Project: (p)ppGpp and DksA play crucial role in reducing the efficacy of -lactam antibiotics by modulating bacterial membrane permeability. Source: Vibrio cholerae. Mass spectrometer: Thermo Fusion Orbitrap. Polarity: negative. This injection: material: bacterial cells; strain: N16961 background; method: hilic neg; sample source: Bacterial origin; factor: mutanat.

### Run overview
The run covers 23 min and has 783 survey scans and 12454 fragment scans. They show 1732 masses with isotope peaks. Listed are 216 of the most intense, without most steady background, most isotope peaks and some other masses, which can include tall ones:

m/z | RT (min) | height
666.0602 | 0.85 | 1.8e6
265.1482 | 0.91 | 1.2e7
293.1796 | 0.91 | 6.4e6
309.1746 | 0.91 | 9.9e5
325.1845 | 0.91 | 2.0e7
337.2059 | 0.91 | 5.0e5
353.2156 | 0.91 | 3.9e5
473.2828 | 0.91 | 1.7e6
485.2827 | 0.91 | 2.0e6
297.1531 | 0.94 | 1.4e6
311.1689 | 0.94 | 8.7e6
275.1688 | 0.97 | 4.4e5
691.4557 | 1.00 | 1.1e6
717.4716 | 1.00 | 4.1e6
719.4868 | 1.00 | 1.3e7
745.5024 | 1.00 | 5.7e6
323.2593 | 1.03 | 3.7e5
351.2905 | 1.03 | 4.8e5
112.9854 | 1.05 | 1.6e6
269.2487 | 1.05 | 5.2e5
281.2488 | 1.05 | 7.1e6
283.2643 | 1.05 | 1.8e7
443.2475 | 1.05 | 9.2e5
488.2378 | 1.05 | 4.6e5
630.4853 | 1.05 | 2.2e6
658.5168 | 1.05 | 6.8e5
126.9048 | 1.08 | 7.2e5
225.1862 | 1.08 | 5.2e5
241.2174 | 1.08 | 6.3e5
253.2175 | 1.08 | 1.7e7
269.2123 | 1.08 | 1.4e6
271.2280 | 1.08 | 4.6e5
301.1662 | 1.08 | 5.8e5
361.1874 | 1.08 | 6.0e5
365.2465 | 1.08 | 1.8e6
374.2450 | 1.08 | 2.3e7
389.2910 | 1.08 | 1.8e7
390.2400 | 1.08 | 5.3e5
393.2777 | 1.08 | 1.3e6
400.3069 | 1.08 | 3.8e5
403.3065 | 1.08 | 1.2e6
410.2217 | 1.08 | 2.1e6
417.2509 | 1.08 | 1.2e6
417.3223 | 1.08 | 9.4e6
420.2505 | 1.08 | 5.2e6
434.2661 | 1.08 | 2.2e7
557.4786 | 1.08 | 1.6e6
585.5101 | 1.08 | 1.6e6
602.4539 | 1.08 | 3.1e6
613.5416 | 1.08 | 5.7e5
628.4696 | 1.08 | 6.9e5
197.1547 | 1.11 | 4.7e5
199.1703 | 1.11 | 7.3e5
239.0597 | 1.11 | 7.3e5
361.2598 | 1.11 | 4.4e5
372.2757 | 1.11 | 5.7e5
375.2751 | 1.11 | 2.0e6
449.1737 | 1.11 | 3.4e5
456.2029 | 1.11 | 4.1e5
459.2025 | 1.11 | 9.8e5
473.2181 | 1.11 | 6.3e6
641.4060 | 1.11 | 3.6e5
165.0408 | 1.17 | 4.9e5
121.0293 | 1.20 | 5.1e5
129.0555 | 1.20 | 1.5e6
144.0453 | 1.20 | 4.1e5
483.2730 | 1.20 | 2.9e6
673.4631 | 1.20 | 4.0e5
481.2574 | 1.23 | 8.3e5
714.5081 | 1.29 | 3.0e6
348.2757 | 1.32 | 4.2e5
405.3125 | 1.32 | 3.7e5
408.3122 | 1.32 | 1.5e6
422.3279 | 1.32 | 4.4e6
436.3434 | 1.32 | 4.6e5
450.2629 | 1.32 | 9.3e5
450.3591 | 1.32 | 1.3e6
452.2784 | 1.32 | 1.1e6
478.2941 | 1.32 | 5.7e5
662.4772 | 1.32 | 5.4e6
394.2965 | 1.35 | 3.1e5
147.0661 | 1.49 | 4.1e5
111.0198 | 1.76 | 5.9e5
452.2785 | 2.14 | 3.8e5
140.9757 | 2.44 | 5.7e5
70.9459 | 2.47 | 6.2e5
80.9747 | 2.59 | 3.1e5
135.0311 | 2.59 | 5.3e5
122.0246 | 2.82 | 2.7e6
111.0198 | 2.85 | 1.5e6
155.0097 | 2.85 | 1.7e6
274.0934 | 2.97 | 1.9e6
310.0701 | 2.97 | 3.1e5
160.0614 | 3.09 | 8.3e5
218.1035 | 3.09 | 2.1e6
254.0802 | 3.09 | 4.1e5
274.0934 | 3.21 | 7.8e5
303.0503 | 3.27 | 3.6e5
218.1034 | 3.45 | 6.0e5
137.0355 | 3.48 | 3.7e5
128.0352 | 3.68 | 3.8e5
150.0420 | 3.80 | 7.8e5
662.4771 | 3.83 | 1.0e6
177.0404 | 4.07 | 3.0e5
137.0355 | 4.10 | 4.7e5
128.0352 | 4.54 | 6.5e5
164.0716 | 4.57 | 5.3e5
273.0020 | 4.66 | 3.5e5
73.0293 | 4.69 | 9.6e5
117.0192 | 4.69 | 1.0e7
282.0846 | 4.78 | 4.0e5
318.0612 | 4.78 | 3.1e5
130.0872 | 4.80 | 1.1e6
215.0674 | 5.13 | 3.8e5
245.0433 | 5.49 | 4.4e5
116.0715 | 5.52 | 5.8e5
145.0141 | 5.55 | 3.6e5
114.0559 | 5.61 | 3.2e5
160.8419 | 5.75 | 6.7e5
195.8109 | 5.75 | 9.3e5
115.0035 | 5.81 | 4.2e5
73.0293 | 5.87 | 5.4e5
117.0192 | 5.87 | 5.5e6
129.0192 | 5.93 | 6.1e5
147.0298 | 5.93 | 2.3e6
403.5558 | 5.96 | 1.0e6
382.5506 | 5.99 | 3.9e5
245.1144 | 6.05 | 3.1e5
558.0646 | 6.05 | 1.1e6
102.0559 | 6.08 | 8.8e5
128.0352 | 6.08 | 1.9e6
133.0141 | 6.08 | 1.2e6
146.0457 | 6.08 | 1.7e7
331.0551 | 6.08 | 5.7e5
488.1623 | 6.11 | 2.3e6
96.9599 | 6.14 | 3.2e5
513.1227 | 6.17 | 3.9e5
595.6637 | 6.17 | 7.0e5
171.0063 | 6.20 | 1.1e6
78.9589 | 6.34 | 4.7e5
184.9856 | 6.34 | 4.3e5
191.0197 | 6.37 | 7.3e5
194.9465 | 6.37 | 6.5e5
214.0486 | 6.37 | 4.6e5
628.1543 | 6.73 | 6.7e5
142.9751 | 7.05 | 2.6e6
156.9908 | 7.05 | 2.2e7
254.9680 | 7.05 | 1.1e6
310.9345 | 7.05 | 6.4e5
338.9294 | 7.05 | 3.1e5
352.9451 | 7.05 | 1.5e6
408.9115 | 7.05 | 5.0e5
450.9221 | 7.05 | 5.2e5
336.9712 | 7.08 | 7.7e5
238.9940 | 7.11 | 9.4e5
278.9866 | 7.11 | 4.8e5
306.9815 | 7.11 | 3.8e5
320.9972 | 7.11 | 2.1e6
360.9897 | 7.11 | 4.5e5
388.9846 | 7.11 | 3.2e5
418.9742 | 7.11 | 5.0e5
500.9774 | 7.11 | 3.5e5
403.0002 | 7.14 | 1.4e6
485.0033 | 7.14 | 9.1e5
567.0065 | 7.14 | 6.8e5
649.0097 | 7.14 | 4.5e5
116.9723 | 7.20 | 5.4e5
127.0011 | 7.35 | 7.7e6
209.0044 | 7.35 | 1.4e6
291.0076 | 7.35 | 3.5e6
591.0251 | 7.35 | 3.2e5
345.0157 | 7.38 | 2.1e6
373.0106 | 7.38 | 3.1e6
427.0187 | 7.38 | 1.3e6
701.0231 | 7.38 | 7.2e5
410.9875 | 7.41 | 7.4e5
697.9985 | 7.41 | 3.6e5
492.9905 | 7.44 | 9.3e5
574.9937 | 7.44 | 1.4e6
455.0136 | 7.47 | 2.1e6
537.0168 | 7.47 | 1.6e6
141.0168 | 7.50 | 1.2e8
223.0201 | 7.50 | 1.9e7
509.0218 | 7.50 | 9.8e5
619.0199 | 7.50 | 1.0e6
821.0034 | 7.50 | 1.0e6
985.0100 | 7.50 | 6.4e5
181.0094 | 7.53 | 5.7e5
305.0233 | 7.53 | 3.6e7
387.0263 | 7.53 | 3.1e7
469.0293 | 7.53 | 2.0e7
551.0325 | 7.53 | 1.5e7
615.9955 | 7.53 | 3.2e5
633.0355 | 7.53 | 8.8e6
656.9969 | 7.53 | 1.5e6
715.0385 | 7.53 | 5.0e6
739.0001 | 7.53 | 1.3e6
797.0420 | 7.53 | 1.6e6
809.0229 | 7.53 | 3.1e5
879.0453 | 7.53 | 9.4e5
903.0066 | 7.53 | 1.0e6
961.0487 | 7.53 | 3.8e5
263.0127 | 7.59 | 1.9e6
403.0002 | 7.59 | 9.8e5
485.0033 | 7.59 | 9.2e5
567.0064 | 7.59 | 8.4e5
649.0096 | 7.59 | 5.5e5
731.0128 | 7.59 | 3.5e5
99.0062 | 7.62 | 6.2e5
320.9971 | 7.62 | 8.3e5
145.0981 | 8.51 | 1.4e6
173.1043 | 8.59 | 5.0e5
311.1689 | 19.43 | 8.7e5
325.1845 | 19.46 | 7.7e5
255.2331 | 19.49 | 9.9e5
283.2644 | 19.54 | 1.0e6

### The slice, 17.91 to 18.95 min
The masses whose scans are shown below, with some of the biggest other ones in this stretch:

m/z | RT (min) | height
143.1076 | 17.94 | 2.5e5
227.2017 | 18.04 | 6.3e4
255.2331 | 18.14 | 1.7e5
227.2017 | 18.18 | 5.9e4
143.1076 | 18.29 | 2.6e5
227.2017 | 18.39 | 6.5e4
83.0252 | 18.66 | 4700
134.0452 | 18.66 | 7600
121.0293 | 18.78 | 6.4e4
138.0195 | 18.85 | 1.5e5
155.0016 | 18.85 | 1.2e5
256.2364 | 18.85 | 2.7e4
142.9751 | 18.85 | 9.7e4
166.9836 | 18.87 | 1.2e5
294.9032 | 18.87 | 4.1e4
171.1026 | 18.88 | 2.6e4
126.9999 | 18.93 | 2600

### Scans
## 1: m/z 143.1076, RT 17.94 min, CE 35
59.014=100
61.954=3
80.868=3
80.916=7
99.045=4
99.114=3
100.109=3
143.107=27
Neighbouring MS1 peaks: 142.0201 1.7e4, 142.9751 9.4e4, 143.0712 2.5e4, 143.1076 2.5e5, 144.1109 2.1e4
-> C8H15O2-; most likely C8H16O2 as [M-H]-. No structure assigned.
Assigned peaks:
- 59.014 C2H3O2-
- 99.045 C5H7O2-
- 143.107 C8H15O2- precursor
Structure candidates for C8H16O2 [M-H]-, most likely first:
- Hexyl acetate, CCCCCCOC(C)=O, p=0.24
- something else, p=0.76

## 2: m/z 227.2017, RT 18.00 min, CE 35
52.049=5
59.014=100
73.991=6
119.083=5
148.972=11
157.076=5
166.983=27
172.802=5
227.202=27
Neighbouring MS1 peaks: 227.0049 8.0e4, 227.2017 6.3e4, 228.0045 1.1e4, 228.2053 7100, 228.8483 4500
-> C14H27O2-; most likely C14H28O2 as [M-H]-. No structure assigned.
Assigned peaks:
- 59.014 C2H3O2-
- 227.202 C14H27O2- precursor
Structure candidates for C14H28O2 [M-H]-, most likely first:
- Dodecyl acetate, CCCCCCCCCCCCOC(C)=O, p=0.11
- Myristic acid, CCCCCCCCCCCCCC(=O)O, p=0.10
- something else, p=0.79

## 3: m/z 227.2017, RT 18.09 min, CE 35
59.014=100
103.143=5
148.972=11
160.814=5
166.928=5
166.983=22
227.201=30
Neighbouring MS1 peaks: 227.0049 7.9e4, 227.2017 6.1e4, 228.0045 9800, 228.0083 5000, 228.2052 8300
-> C14H27O2-; most likely C14H28O2 as [M-H]-. No structure assigned. Likely class: Fatty Acyls.
Assigned peaks:
- 59.014 C2H3O2-
- 227.201 C14H27O2- precursor
Structure candidates for C14H28O2 [M-H]-, most likely first:
- Dodecyl acetate, CCCCCCCCCCCCOC(C)=O, p=0.11
- Myristic acid, CCCCCCCCCCCCCC(=O)O, p=0.10
- something else, p=0.79

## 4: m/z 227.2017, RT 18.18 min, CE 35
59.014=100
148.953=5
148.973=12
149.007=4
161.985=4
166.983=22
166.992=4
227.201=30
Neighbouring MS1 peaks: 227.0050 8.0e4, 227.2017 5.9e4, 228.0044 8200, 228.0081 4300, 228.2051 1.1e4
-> C14H27O2-; most likely C14H28O2 as [M-H]-. No structure assigned.
Assigned peaks:
- 59.014 C2H3O2-
- 227.201 C14H27O2- precursor
Structure candidates for C14H28O2 [M-H]-, most likely first:
- Dodecyl acetate, CCCCCCCCCCCCOC(C)=O, p=0.11
- Myristic acid, CCCCCCCCCCCCCC(=O)O, p=0.10
- something else, p=0.79

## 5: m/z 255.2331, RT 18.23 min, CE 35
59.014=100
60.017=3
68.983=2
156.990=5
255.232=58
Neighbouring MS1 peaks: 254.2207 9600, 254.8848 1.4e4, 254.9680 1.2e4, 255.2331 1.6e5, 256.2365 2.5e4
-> C16H31O2-; most likely C16H32O2 as [M-H]-. No structure assigned.
Assigned peaks:
- 59.014 C2H3O2-
- 255.232 C16H31O2- precursor

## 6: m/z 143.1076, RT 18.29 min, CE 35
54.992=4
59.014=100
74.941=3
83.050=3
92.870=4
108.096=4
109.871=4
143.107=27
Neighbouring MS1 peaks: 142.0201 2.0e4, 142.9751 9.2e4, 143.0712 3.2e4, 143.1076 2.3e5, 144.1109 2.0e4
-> C8H15O2-; most likely C8H16O2 as [M-H]-. No structure assigned.
Assigned peaks:
- 59.014 C2H3O2-
- 143.107 C8H15O2- precursor
Structure candidates for C8H16O2 [M-H]-, most likely first:
- Hexyl acetate, CCCCCCOC(C)=O, p=0.19
- something else, p=0.81

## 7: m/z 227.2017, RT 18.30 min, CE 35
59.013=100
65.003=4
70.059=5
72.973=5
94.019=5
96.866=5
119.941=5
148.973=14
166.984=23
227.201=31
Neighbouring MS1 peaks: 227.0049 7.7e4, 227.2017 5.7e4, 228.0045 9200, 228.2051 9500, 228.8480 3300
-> C14H27O2-; most likely C14H28O2 as [M-H]-. No structure assigned. Likely class: Fatty Acyls.
Assigned peaks:
- 59.013 C2H3O2-
- 227.201 C14H27O2- precursor
Structure candidates for C14H28O2 [M-H]-, most likely first:
- Dodecyl acetate, CCCCCCCCCCCCOC(C)=O, p=0.11
- Myristic acid, CCCCCCCCCCCCCC(=O)O, p=0.10
- something else, p=0.79

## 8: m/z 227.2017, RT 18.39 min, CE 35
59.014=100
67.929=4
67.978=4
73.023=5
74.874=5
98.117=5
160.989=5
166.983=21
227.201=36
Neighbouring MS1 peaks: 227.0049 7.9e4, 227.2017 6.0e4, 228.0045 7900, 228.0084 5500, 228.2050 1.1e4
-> C14H27O2-; most likely C14H28O2 as [M-H]-. No structure assigned.
Assigned peaks:
- 59.014 C2H3O2-
- 227.201 C14H27O2- precursor
Structure candidates for C14H28O2 [M-H]-, most likely first:
- Dodecyl acetate, CCCCCCCCCCCCOC(C)=O, p=0.25
- something else, p=0.75

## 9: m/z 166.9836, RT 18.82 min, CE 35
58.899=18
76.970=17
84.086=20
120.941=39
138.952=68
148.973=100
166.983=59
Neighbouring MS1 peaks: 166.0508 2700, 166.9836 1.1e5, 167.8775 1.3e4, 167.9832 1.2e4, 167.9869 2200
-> Likely inorganic or metal-containing ion.

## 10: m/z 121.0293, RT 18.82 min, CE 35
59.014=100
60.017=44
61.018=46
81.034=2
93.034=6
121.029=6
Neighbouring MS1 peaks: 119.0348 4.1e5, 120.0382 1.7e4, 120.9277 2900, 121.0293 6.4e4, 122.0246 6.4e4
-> C7H5O2-; most likely C7H6O2 as [M-H]-. No structure assigned.

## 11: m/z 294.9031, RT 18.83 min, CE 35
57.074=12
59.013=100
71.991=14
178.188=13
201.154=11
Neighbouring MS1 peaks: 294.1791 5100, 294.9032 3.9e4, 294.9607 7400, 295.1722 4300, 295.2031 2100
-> Likely salt cluster ion: C4H6O8ClK2-. A better scan would help confirm this.

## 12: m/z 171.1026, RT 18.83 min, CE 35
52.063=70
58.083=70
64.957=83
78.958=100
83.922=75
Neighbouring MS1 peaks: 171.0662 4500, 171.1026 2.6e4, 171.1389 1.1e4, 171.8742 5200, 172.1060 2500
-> Tentative composition C9H15O3-. A better scan would help confirm this. Some main peaks are unassigned, so the spectrum may be mixed.

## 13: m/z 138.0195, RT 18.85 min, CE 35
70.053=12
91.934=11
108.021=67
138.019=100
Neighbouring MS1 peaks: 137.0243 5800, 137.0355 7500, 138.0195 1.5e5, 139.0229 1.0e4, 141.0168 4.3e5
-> C6H4NO3-; most likely C6H5NO3 as [M-H]-. No structure assigned.

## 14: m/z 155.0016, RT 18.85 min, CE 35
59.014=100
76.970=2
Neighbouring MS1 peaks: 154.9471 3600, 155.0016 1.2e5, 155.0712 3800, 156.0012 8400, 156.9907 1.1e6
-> Tentative composition C3H7O5S-. The call may need more than this one scan.
Assigned peaks:
- 59.014 C2H3O2-
Structure candidates for C3H8O5S [M-H]-, most likely first:
- LLQ, O=S(=O)(O)CC(O)CO, p=0.45
- 2,2-dihydroxypropane-1-sulfonic acid, CC(O)(O)CS(=O)(=O)O, p=0.03
- something else, p=0.52

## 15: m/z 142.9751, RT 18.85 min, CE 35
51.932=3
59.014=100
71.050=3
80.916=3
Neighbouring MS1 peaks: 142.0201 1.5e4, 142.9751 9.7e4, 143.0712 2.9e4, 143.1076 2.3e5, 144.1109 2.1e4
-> Tentative composition C2H4ClO5-. Another ion of the same compound would help confirm this. The spectrum may be mixed.

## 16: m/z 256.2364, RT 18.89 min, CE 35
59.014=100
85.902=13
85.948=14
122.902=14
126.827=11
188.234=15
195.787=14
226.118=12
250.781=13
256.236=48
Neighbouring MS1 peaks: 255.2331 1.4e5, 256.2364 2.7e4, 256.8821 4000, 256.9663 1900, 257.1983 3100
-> Composition C16H31O2-; not identified further. What was isolated is the M+1 isotope of that ion.

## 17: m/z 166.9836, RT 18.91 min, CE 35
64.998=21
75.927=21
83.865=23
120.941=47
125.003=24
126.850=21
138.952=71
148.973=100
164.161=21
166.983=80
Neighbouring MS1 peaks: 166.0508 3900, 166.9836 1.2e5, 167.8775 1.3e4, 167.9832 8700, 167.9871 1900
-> Precursor loses H2O to 148.973, C2H4 to 138.952, C2H6O to 120.941. No formula scored well. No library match.

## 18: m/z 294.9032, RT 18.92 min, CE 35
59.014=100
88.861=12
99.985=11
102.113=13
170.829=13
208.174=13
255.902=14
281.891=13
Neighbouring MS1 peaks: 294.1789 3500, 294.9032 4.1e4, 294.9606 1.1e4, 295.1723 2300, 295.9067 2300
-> Likely salt cluster ion: C4H6O8ClK2-. A better scan would help confirm this.

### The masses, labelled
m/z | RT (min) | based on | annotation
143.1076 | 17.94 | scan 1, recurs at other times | probably C8H16O2 [M-H]- (perhaps background, or a peak's tail)
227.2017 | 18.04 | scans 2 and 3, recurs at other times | probably C14H28O2 [M-H]- (perhaps background, or a peak's tail)
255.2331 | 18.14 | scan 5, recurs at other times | probably C16H32O2 [M-H]- (perhaps background, or a peak's tail)
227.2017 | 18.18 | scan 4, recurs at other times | probably C14H28O2 [M-H]- (perhaps background, or a peak's tail)
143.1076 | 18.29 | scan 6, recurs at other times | probably C8H16O2 [M-H]- (perhaps background, or a peak's tail)
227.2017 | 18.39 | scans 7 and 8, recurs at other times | probably C14H28O2 [M-H]- (perhaps background, or a peak's tail)
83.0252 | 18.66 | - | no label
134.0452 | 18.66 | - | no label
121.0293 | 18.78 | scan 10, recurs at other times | probably C7H6O2 [M-H]- (perhaps background, or a peak's tail)
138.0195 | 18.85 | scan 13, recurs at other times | probably C6H5NO3 [M-H]- (perhaps background, or a peak's tail)
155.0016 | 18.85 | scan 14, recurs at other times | tentatively C3H7O5S- (perhaps background, or a peak's tail)
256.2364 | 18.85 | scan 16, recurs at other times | perhaps an isotope peak of C16H31O2- (perhaps background, or a peak's tail)
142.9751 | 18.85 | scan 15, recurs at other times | tentatively C2H4ClO5- (the spectrum may be mixed) (perhaps background, or a peak's tail)
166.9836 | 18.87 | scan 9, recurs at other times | probably an inorganic or metal-containing ion (perhaps background, or a peak's tail)
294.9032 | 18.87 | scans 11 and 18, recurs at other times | probably a salt cluster ion (perhaps background, or a peak's tail)
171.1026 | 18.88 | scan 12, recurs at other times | tentatively C9H15O3- (the spectrum may be mixed) (perhaps background, or a peak's tail)
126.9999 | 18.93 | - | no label